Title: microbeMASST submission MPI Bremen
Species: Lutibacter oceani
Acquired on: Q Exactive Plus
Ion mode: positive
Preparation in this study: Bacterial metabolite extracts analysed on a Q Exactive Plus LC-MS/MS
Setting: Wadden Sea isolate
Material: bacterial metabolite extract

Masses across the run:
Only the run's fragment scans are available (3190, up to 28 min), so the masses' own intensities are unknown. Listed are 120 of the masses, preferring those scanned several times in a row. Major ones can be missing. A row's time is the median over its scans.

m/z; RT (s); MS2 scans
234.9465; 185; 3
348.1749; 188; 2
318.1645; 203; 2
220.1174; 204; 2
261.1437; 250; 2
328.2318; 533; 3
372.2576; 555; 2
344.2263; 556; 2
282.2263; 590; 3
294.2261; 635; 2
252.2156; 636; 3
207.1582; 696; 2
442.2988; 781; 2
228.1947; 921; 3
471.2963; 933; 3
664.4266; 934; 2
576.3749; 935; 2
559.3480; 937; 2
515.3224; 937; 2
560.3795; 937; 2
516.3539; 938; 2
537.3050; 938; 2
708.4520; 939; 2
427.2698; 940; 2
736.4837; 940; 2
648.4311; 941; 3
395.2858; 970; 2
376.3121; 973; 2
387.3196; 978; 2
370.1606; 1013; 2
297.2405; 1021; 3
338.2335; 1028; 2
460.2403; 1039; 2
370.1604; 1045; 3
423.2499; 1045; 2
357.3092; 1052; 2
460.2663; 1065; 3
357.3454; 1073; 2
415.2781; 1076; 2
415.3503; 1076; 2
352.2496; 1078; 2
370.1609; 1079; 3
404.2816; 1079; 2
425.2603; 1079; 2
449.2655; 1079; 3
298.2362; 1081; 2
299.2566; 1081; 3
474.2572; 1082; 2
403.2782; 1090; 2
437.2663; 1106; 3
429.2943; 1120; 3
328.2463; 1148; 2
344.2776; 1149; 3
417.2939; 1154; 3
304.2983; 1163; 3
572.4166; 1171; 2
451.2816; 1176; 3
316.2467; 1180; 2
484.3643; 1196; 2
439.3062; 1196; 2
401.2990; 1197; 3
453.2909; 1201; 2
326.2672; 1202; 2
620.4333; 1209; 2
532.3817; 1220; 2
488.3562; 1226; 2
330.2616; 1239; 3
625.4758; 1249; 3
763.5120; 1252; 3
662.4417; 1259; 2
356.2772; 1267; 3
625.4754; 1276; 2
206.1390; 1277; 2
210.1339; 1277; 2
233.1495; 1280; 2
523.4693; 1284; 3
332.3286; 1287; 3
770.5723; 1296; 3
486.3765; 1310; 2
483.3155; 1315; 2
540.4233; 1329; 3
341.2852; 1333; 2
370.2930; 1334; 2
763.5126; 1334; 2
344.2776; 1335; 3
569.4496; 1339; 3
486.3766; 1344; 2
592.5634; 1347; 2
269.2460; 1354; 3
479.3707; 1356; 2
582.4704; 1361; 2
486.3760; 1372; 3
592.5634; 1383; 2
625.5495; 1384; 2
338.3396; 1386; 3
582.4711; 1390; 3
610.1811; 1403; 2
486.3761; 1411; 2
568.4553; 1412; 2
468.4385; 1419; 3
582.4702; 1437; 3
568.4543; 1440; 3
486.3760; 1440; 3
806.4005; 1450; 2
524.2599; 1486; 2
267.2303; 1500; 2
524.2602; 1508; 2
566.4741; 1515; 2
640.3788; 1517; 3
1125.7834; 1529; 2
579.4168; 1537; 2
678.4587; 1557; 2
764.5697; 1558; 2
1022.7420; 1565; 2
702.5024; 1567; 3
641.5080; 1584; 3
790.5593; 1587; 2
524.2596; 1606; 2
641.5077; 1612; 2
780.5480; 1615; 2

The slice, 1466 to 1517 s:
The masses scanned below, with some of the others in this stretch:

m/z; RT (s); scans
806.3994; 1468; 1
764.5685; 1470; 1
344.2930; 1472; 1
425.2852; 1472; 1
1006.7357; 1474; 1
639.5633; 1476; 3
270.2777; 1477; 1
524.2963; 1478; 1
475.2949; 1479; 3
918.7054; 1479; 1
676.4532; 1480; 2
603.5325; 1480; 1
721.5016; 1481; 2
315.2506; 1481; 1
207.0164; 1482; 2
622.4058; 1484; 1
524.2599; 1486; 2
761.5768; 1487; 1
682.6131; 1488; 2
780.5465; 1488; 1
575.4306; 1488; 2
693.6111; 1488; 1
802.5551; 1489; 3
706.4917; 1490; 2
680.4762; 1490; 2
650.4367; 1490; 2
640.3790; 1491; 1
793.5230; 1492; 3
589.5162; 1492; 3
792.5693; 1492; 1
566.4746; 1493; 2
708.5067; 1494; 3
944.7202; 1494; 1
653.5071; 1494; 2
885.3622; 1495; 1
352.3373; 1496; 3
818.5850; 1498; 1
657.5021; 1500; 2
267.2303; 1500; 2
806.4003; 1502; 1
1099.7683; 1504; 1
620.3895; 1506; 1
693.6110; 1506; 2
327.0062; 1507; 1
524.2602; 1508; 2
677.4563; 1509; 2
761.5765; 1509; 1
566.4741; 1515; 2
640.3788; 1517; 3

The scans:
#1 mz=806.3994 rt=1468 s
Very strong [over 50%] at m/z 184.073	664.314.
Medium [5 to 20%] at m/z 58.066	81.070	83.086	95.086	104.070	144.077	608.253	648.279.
Small ions: 104.070 C4H10NO2+, 95.086 C7H11+, 83.086 C6H11+, 81.070 C6H9+, 58.066 C3H8N+. No formula scored well. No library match.

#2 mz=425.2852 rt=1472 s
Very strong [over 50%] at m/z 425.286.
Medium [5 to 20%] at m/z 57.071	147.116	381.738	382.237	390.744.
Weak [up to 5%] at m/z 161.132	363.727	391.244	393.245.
Tentatively Triethylene glycol bis(2-ethylhexanoate), CCCCC(CC)C(=O)OCCOCCOCCOC(=O)C(CC)CCCC (C22H42O6, [M+Na]+). Another ion of the same compound would help confirm this. Estimated probability 0.67.
Annotated peaks: 57.071 = C4H9+; 147.116 = C11H15+; 161.132 = C12H17+; 425.286 = C22H42NaO6+ (precursor)

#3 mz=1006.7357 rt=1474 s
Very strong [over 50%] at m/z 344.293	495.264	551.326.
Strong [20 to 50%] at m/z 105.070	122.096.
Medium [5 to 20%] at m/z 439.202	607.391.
Small ions: 122.096 C8H12N+, 105.070 C8H9+. No formula scored well. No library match.

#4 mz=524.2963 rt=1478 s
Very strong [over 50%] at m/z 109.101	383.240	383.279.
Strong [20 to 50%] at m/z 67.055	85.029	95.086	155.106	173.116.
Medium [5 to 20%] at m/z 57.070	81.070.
Ion formula probably C24H47NO9P+. Estimated probability 0.88. Class: Glycerophospholipids. This scan alone may not settle the call.
Annotated peaks: 57.070 = C4H9+; 67.055 = C5H7+; 81.070 = C6H9+; 85.029 = C4H5O2+; 95.086 = C7H11+; 109.101 = C8H13+; 155.106 = C9H15O2+; 173.116 = C9H17O3+; 383.279 = C22H39O5+

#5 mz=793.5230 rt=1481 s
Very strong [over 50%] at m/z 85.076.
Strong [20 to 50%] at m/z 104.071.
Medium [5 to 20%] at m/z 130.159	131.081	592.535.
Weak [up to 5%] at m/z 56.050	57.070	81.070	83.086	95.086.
Small ions: 131.081 C5H11N2O2+, 130.159 C8H20N+, 104.071 C4H10NO2+, 85.076 C4H9N2+. No formula scored well. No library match.

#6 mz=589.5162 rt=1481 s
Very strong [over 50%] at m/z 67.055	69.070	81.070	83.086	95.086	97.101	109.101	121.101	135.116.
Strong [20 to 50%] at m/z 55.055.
Ion C38H69O4+, likely [M+H-H2O]+ of C38H70O5; structure open. Estimated probability 0.87. Class: Glycerolipids.
Annotated peaks: 55.055 = C4H7+; 67.055 = C5H7+; 69.070 = C5H9+; 81.070 = C6H9+; 83.086 = C6H11+; 95.086 = C7H11+; 97.101 = C7H13+; 109.101 = C8H13+; 121.101 = C9H13+; 135.116 = C10H15+

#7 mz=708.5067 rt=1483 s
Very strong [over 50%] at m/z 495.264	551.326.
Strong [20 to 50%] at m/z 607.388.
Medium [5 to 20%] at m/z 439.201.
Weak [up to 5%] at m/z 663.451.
Ranked ion formulas (unconfirmed): C46H66N3O3+ 0.27. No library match.

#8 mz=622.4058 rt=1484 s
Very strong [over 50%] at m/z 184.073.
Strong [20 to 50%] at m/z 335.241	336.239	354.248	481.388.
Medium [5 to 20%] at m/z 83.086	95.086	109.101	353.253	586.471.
The ion is C31H61NO9P+. Estimated probability 0.90. Class: Glycerophospholipids. This scan alone may not settle the call.
Annotated peaks: 83.086 = C6H11+; 95.086 = C7H11+; 109.101 = C8H13+; 184.073 = C5H15NO4P+; 335.241 = C17H35O6+; 481.388 = C29H53O5+

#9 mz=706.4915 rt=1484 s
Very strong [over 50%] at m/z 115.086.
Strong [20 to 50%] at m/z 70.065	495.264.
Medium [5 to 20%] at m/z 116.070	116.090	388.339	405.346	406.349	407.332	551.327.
Small ions: 116.070 C5H10NO2+, 115.086 C5H11N2O+, 70.065 C4H8N+. No formula scored well. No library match.

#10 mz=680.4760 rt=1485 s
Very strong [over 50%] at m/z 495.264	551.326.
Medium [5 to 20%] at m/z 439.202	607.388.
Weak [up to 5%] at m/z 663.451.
Tentatively Tris(2,4-di-tert-butylphenyl)phosphate, CC(C)(C)c1ccc(OP(=O)(Oc2ccc(C(C)(C)C)cc2C(C)(C)C)Oc2ccc(C(C)(C)C)cc2C(C)(C)C)c(C(C)(C)C)c1 (C42H63O4P, [M+NH4]+). Estimated probability 0.64. Class: Organic phosphoric acids and derivatives.
Structure candidates for C42H63O4P [M+NH4]+, most likely first: Tris(2,4-di-tert-butylphenyl)phosphate, CC(C)(C)c1ccc(OP(=O)(Oc2ccc(C(C)(C)C)cc2C(C)(C)C)Oc2ccc(C(C)(C)C)cc2C(C)(C)C)c(C(C)(C)C)c1: 0.64; not listed: 0.36
Annotated peaks: 439.202 = C26H32O4P+; 495.264 = C30H40O4P+; 551.326 = C34H48O4P+; 607.388 = C38H56O4P+ loss of C4H11N

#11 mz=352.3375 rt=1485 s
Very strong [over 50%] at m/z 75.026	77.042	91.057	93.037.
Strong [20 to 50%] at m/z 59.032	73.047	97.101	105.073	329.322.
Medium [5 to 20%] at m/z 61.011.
Small ions: 97.101 C7H13+. No formula scored well. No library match.

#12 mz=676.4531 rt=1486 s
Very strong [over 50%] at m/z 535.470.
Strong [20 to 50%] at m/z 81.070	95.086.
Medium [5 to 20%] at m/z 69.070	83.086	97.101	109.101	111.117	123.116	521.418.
Small ions: 123.116 C9H15+, 111.117 C8H15+, 109.101 C8H13+, 97.101 C7H13+, 95.086 C7H11+, 83.086 C6H11+, 81.070 C6H9+, 69.070 C5H9+. Ranked ion formulas (unconfirmed): C35H67NO9P+ 0.16. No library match.

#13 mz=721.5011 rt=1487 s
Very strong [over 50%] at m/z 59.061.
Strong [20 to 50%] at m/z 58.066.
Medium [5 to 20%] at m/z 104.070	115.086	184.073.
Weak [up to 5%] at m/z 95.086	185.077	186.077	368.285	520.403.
Ion formula probably C38H74O10P+. This scan alone may not settle the call. Much of the strong signal is not assigned to this ion.

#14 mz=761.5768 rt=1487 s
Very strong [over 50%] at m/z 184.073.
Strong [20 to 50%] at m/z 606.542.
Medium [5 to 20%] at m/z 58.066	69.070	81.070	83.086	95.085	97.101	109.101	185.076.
Ion formula probably C41H82N2O8P+.
Annotated peaks: 58.066 = C3H8N+; 69.070 = C5H9+; 81.070 = C6H9+; 83.086 = C6H11+; 95.085 = C7H11+; 97.101 = C7H13+; 109.101 = C8H13+; 184.073 = C5H15NO4P+

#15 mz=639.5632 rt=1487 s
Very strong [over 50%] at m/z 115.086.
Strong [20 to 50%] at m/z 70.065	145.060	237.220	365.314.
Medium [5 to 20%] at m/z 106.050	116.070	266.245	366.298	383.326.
Ion C38H75N2O5+, likely [M+H]+ of C38H74N2O5; structure open. Estimated probability 1.00. Class: Carboxylic acids and derivatives.
Structure candidates for C38H74N2O5 [M+H]+, most likely first: CCCCCCCCCCCCCCCC(=O)OC(CCCCCCCCCCCCCC)CC(=O)NC(CCCN)C(=O)O: 0.20; not listed: 0.80
Annotated peaks: 70.065 = C4H8N+; 106.050 = C3H8NO3+; 115.086 = C5H11N2O+; 116.070 = C5H10NO2+; 145.060 = C5H9N2O3+; 237.220 = C16H29O+; 365.314 = C22H41N2O2+; 383.326 = C22H43N2O3+

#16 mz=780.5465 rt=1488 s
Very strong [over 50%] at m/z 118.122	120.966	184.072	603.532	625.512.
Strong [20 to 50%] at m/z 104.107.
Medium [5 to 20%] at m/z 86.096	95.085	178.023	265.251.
Ion C42H80NNaO8P+, likely [M+Na]+ of C42H80NO8P; structure open. Estimated probability 0.88. Class: Glycerophospholipids.
Structure candidates for C42H80NO8P [M+Na]+, most likely first: PE-NMe(18:1(11Z)/18:1(9Z)), CCCCCCC=CCCCCCCCCCC(=O)OCC(COP(=O)(O)OCCNC)OC(=O)CCCCCCCC=CCCCCCCCC: 0.15; PE-NMe(16:0/20:2(11Z,14Z)), CCCCCC=CCC=CCCCCCCCCCC(=O)OC(COC(=O)CCCCCCCCCCCCCCC)COP(=O)(O)OCCNC: 0.04; PE-NMe(20:2(11Z,14Z)/16:0), CCCCCC=CCC=CCCCCCCCCCC(=O)OCC(COP(=O)(O)OCCNC)OC(=O)CCCCCCCCCCCCCCC: 0.04; not listed: 0.77
Annotated peaks: 86.096 = C5H12N+; 95.085 = C7H11+; 104.107 = C5H14NO+; 118.122 = C6H16NO+; 178.023 = C3H10NNaO4P+; 265.251 = C16H34NaO+

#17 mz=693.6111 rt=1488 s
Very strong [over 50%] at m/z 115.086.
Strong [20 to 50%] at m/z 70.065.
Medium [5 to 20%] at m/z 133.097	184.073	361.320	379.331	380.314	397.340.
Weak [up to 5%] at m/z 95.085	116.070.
Ion C42H81N2O5+, likely [M+H]+ of C42H80N2O5; structure open. Estimated probability 0.98. Class: Carboxylic acids and derivatives.
Structure candidates for C42H80N2O5 [M+H]+, most likely first: CCCCCCCCCCCCCCCC(CC(=O)NC(CCCN)C(=O)O)OC(=O)CCCCCCCCCC1CC1CCCCCC: 0.24; CCCCCCCCCC=CCCCCCCCC(=O)OC(CCCCCCCCC)CCCCCCCC(=O)NC(CCCN)C(=O)O: 0.03; CCCCCCCCC=CCCCCCCCCC(=O)OC(CCCCCCCCCCCCCCC)CC(=O)NC(CCCN)C(=O)O (in silico): 0.03; not listed: 0.70
Annotated peaks: 70.065 = C4H8N+; 95.085 = C7H11+; 115.086 = C5H11N2O+; 116.070 = C5H10NO2+; 133.097 = C5H13N2O2+; 361.320 = C23H41N2O+; 379.331 = C23H43N2O2+; 380.314 = C23H42NO3+; 397.340 = C23H45N2O3+

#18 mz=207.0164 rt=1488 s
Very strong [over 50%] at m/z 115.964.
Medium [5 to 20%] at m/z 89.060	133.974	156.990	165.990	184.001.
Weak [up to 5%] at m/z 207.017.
Reads as inorganic or metal-containing ion. Estimated probability 0.80.

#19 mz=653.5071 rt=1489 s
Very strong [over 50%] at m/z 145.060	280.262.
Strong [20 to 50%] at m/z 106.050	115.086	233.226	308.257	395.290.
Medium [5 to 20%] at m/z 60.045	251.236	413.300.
[M+H]+ of C37H68N2O7; a weak lead is CCCCCC=CCCCCCCCC(=O)OC(CCCCCCCC)CCCCCCCC(=O)NCC(=O)NC(CO)C(=O)O or something close to it. Estimated probability 0.53. Class: Carboxylic acids and derivatives.
Annotated peaks: 60.045 = C2H6NO+; 106.050 = C3H8NO3+; 115.086 = C5H11N2O+; 145.060 = C5H9N2O3+; 233.226 = C17H29+; 251.236 = C17H31O+; 280.262 = C18H34NO+; 308.257 = C19H34NO2+; 395.290 = C22H39N2O4+; 413.300 = C22H41N2O5+

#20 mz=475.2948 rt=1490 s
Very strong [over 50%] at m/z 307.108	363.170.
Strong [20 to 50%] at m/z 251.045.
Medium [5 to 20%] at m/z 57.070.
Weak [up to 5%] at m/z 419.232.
Tentatively bis(2,4-ditert-butylphenyl) hydrogen phosphate, CC(C)(C)c1ccc(OP(=O)(O)Oc2ccc(C(C)(C)C)cc2C(C)(C)C)c(C(C)(C)C)c1 (C28H43O4P, [M+H]+). Estimated probability 0.59. Class: Organic phosphoric acids and derivatives.
Structure candidates for C28H43O4P [M+H]+, most likely first: bis(2,4-ditert-butylphenyl) hydrogen phosphate, CC(C)(C)c1ccc(OP(=O)(O)Oc2ccc(C(C)(C)C)cc2C(C)(C)C)c(C(C)(C)C)c1: 0.59; not listed: 0.41
Annotated peaks: 57.070 = C4H9+; 251.045 = C12H12O4P+; 307.108 = C16H20O4P+; 363.170 = C20H28O4P+

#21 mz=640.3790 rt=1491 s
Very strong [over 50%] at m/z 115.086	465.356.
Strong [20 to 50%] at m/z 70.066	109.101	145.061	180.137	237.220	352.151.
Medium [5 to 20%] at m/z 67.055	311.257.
Small ions: 145.061 C5H9N2O3+, 115.086 C5H11N2O+, 109.101 C8H13+, 70.066 C4H8N+, 67.055 C5H7+. No formula scored well. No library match.

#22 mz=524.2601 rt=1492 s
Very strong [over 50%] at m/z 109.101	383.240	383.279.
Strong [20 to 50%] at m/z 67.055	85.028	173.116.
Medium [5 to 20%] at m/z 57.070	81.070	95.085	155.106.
Small ions: 109.101 C8H13+, 95.085 C7H11+, 85.028 C4H5O2+, 81.070 C6H9+, 67.055 C5H7+, 57.070 C4H9+. Ranked ion formulas (unconfirmed): C28H39NNaO7+ 0.11. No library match.

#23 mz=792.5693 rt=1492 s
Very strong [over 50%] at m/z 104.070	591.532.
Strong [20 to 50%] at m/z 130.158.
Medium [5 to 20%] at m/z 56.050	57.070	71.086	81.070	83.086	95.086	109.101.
Ion formula probably C42H83NO10P+. Estimated probability 0.51.
Annotated peaks: 56.050 = C3H6N+; 57.070 = C4H9+; 71.086 = C5H11+; 81.070 = C6H9+; 83.086 = C6H11+; 95.086 = C7H11+; 104.070 = C4H10NO2+; 109.101 = C8H13+; 130.158 = C8H20N+; 591.532 = C38H71O4+

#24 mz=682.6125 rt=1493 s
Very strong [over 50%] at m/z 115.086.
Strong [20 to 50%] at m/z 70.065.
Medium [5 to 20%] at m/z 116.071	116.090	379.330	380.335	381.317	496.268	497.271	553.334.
Ion formula probably C41H81N2O5+. The selected precursor is its M+1 isotope peak. Estimated probability 0.58.

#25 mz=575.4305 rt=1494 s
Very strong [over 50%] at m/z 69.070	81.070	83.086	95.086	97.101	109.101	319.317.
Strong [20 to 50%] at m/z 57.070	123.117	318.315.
Ion formula probably C32H63O6S+. Another ion of the same compound would help confirm this. Estimated probability 0.82.
Annotated peaks: 57.070 = C4H9+; 69.070 = C5H9+; 81.070 = C6H9+; 83.086 = C6H11+; 95.086 = C7H11+; 97.101 = C7H13+; 109.101 = C8H13+; 123.117 = C9H15+

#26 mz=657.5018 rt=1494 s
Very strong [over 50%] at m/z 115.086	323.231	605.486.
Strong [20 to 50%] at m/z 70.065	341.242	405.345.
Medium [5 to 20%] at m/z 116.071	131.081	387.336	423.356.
Ranked ion formulas (unconfirmed): C36H69N2O8+ 0.52. Assuming C36H69N2O8+: fragments: 423.356 C25H47N2O3+, 341.242 C18H33N2O4+, 131.081 C5H11N2O2+, 116.071 C5H10NO2+, 115.086 C5H11N2O+, 70.065 C4H8N+. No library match.

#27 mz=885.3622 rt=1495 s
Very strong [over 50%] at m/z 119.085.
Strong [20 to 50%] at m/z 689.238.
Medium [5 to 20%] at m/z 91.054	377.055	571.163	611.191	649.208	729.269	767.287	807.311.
Tentatively CC(C)(c1ccccc1)c1ccc(OP2(=O)OCC3(CO2)COP(=O)(Oc2ccc(C(C)(C)c4ccccc4)cc2C(C)(C)c2ccccc2)OC3)c(C(C)(C)c2ccccc2)c1 (C53H58O8P2, [M+H]+). Estimated probability 0.57.
Structure candidates for C53H58O8P2 [M+H]+, most likely first: CC(C)(c1ccccc1)c1ccc(OP2(=O)OCC3(CO2)COP(=O)(Oc2ccc(C(C)(C)c4ccccc4)cc2C(C)(C)c2ccccc2)OC3)c(C(C)(C)c2ccccc2)c1: 0.57; not listed: 0.43
Annotated peaks: 91.054 = C7H7+; 119.085 = C9H11+; 571.163 = C29H33O8P2+; 611.191 = C39H33O3P2+; 649.208 = C35H39O8P2+; 767.287 = C44H49O8P2+

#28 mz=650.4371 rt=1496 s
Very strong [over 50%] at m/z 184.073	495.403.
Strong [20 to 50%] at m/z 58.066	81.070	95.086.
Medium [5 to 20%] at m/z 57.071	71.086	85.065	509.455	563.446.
[M+H]+ of C33H64NO9P; a weak lead is CCCCCCCCCCCCCCCC(=O)OC(COC(=O)CCCCC)COP(=O)(O)OCCNC(=O)CCCCC or something close to it. Estimated probability 0.51. Class: Glycerophospholipids.
Annotated peaks: 57.071 = C4H9+; 58.066 = C3H8N+; 71.086 = C5H11+; 81.070 = C6H9+; 85.065 = C5H9O+; 95.086 = C7H11+; 184.073 = C5H15NO4P+; 495.403 = C30H55O5+; 509.455 = C32H61O4+

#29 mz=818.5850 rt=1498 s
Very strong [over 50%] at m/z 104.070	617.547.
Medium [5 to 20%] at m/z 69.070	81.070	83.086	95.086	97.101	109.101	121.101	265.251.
Small ions: 121.101 C9H13+, 109.101 C8H13+, 104.070 C4H10NO2+, 97.101 C7H13+, 95.086 C7H11+, 83.086 C6H11+, 81.070 C6H9+, 69.070 C5H9+. No formula scored well. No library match.

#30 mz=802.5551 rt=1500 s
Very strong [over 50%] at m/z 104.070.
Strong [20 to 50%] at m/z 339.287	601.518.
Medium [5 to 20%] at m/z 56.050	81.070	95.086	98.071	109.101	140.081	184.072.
A weak lead: PS 37:2, C43H80NO10P, [M+H]+. Estimated probability 0.68.
Annotated peaks: 56.050 = C3H6N+; 81.070 = C6H9+; 95.086 = C7H11+; 104.070 = C4H10NO2+; 109.101 = C8H13+; 184.072 = C5H15NO4P+; 339.287 = C21H39O3+; 601.518 = C39H69O4+

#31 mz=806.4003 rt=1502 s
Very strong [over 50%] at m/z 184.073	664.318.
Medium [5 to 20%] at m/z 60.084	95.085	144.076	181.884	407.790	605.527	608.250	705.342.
Small ions: 144.076 C5H10N3O2+, 95.085 C7H11+. No formula scored well. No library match.

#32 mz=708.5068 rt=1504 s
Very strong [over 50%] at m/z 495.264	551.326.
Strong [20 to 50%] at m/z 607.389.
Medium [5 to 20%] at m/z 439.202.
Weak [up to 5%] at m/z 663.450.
Ranked ion formulas (unconfirmed): C46H66N3O3+ 0.27. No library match.

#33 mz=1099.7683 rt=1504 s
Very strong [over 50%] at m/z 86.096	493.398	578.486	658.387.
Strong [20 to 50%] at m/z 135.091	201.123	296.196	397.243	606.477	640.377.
Small ions: 135.091 C8H11N2+, 86.096 C5H12N+. No formula scored well. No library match.

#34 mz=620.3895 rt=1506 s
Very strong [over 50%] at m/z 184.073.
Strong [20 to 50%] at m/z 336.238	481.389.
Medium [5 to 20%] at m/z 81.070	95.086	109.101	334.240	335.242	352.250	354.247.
Ion formula probably C31H59NO9P+. Estimated probability 0.71.
Annotated peaks: 81.070 = C6H9+; 95.086 = C7H11+; 109.101 = C8H13+; 184.073 = C5H15NO4P+; 335.242 = C17H35O6+; 336.238 = C16H34NO6+; 481.389 = C29H53O5+

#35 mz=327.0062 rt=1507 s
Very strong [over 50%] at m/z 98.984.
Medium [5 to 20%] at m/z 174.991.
Ion formula probably C9H19Cl3O4P+.

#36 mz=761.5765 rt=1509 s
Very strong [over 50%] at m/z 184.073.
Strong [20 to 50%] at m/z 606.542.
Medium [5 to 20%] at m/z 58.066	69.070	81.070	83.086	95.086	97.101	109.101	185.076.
Ion formula probably C41H82N2O8P+.
Annotated peaks: 58.066 = C3H8N+; 69.070 = C5H9+; 81.070 = C6H9+; 83.086 = C6H11+; 95.086 = C7H11+; 97.101 = C7H13+; 109.101 = C8H13+; 184.073 = C5H15NO4P+

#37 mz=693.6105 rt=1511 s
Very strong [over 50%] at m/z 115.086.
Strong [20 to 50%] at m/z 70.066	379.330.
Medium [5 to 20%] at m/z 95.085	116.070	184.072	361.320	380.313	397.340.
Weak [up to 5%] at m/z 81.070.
Ion C42H81N2O5+, likely [M+H]+ of C42H80N2O5; structure open. Estimated probability 0.98. Class: Carboxylic acids and derivatives.
Structure candidates for C42H80N2O5 [M+H]+, most likely first: CCCCCCCCCCCCCCCC(CC(=O)NC(CCCN)C(=O)O)OC(=O)CCCCCCCCCC1CC1CCCCCC: 0.24; CCCCCCCCCC=CCCCCCCCC(=O)OC(CCCCCCCCC)CCCCCCCC(=O)NC(CCCN)C(=O)O: 0.03; CCCCCCCCC=CCCCCCCCCC(=O)OC(CCCCCCCCCCCCCCC)CC(=O)NC(CCCN)C(=O)O (in silico): 0.03; not listed: 0.70
Annotated peaks: 70.066 = C4H8N+; 81.070 = C6H9+; 95.085 = C7H11+; 115.086 = C5H11N2O+; 116.070 = C5H10NO2+; 361.320 = C23H41N2O+; 379.330 = C23H43N2O2+; 397.340 = C23H45N2O3+

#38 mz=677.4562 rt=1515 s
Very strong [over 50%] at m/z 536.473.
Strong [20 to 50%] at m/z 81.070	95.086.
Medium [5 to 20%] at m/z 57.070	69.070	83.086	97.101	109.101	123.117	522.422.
Small ions: 123.117 C9H15+, 109.101 C8H13+, 97.101 C7H13+, 95.086 C7H11+, 83.086 C6H11+, 81.070 C6H9+, 69.070 C5H9+, 57.070 C4H9+. No formula scored well. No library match.

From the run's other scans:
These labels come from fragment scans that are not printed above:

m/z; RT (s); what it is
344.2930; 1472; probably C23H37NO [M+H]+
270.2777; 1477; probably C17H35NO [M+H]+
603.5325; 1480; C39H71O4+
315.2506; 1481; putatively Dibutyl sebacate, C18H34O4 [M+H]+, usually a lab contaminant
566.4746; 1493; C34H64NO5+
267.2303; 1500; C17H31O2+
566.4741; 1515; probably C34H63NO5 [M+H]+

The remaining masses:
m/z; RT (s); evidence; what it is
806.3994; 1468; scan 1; unlabelled
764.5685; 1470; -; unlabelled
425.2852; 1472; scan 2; tentatively Triethylene glycol bis(2-ethylhexanoate), C22H42O6 [M+Na]+, usually a lab contaminant
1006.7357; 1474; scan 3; unlabelled
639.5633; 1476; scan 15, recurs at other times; probably C38H74N2O5 [M+H]+ (perhaps background, or a peak's tail)
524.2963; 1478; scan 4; tentatively C24H47NO9P+
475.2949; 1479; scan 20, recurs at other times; tentatively bis(2,4-ditert-butylphenyl) hydrogen phosphate, C28H43O4P [M+H]+, usually a lab contaminant (perhaps background, or a peak's tail)
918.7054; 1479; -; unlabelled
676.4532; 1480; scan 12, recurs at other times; unlabelled (perhaps background, or a peak's tail)
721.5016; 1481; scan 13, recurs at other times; tentatively C38H74O10P+ (the spectrum may be mixed) (perhaps background, or a peak's tail)
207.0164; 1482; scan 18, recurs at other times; probably an inorganic or metal-containing ion (perhaps background, or a peak's tail)
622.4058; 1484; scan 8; probably C31H61NO9P+
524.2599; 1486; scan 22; unlabelled
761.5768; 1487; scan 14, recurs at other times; tentatively C41H82N2O8P+ (perhaps background, or a peak's tail)
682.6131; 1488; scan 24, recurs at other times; perhaps an isotope peak of C41H81N2O5+ (perhaps background, or a peak's tail)
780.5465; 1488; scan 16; probably C42H80NO8P [M+Na]+
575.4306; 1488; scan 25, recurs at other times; tentatively C32H63O6S+ (perhaps background, or a peak's tail)
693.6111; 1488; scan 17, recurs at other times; probably C42H80N2O5 [M+H]+ (perhaps background, or a peak's tail)
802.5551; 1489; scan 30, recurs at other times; tentatively PS 37:2, C43H80NO10P [M+H]+ (perhaps background, or a peak's tail)
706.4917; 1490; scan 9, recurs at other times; unlabelled (perhaps background, or a peak's tail)
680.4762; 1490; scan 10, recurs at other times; tentatively Tris(2,4-di-tert-butylphenyl)phosphate, C42H63O4P [M+NH4]+, usually a lab contaminant (perhaps background, or a peak's tail)
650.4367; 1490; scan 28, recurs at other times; tentatively CCCCCCCCCCCCCCCC(=O)OC(COC(=O)CCCCC)COP(=O)(O)OCCNC(=O)CCCCC or an isomer, C33H64NO9P [M+H]+ (perhaps background, or a peak's tail)
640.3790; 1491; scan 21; unlabelled
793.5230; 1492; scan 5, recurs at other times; unlabelled (perhaps background, or a peak's tail)
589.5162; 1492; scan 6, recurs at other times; probably C38H70O5 [M+H-H2O]+ (perhaps background, or a peak's tail)
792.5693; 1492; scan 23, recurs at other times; tentatively C42H83NO10P+ (perhaps background, or a peak's tail)
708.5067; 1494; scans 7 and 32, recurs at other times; unlabelled (perhaps background, or a peak's tail)
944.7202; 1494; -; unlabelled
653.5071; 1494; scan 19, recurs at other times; tentatively CCCCCC=CCCCCCCCC(=O)OC(CCCCCCCC)CCCCCCCC(=O)NCC(=O)NC(CO)C(=O)O or an isomer, C37H68N2O7 [M+H]+ (perhaps background, or a peak's tail)
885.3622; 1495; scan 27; tentatively CC(C)(c1ccccc1)c1ccc(OP2(=O)OCC3(CO2)COP(=O)(Oc2ccc(C(C)(C)c4ccccc4)cc2C(C)(C)c2ccccc2)OC3)c(C(C)(C)c2ccccc2)c1, C53H58O8P2 [M+H]+, usually a lab contaminant
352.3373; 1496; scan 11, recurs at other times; unlabelled (perhaps background, or a peak's tail)
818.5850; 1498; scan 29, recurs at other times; unlabelled (perhaps background, or a peak's tail)
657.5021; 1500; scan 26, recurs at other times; unlabelled (perhaps background, or a peak's tail)
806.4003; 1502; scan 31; unlabelled
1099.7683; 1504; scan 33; unlabelled
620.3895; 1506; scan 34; tentatively C31H59NO9P+
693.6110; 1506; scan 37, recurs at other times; probably C42H80N2O5 [M+H]+ (perhaps background, or a peak's tail)
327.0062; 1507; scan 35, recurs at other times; tentatively C9H19Cl3O4P+ (perhaps background, or a peak's tail)
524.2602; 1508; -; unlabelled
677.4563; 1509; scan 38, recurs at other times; unlabelled (perhaps background, or a peak's tail)
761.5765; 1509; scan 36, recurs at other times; tentatively C41H82N2O8P+ (perhaps background, or a peak's tail)
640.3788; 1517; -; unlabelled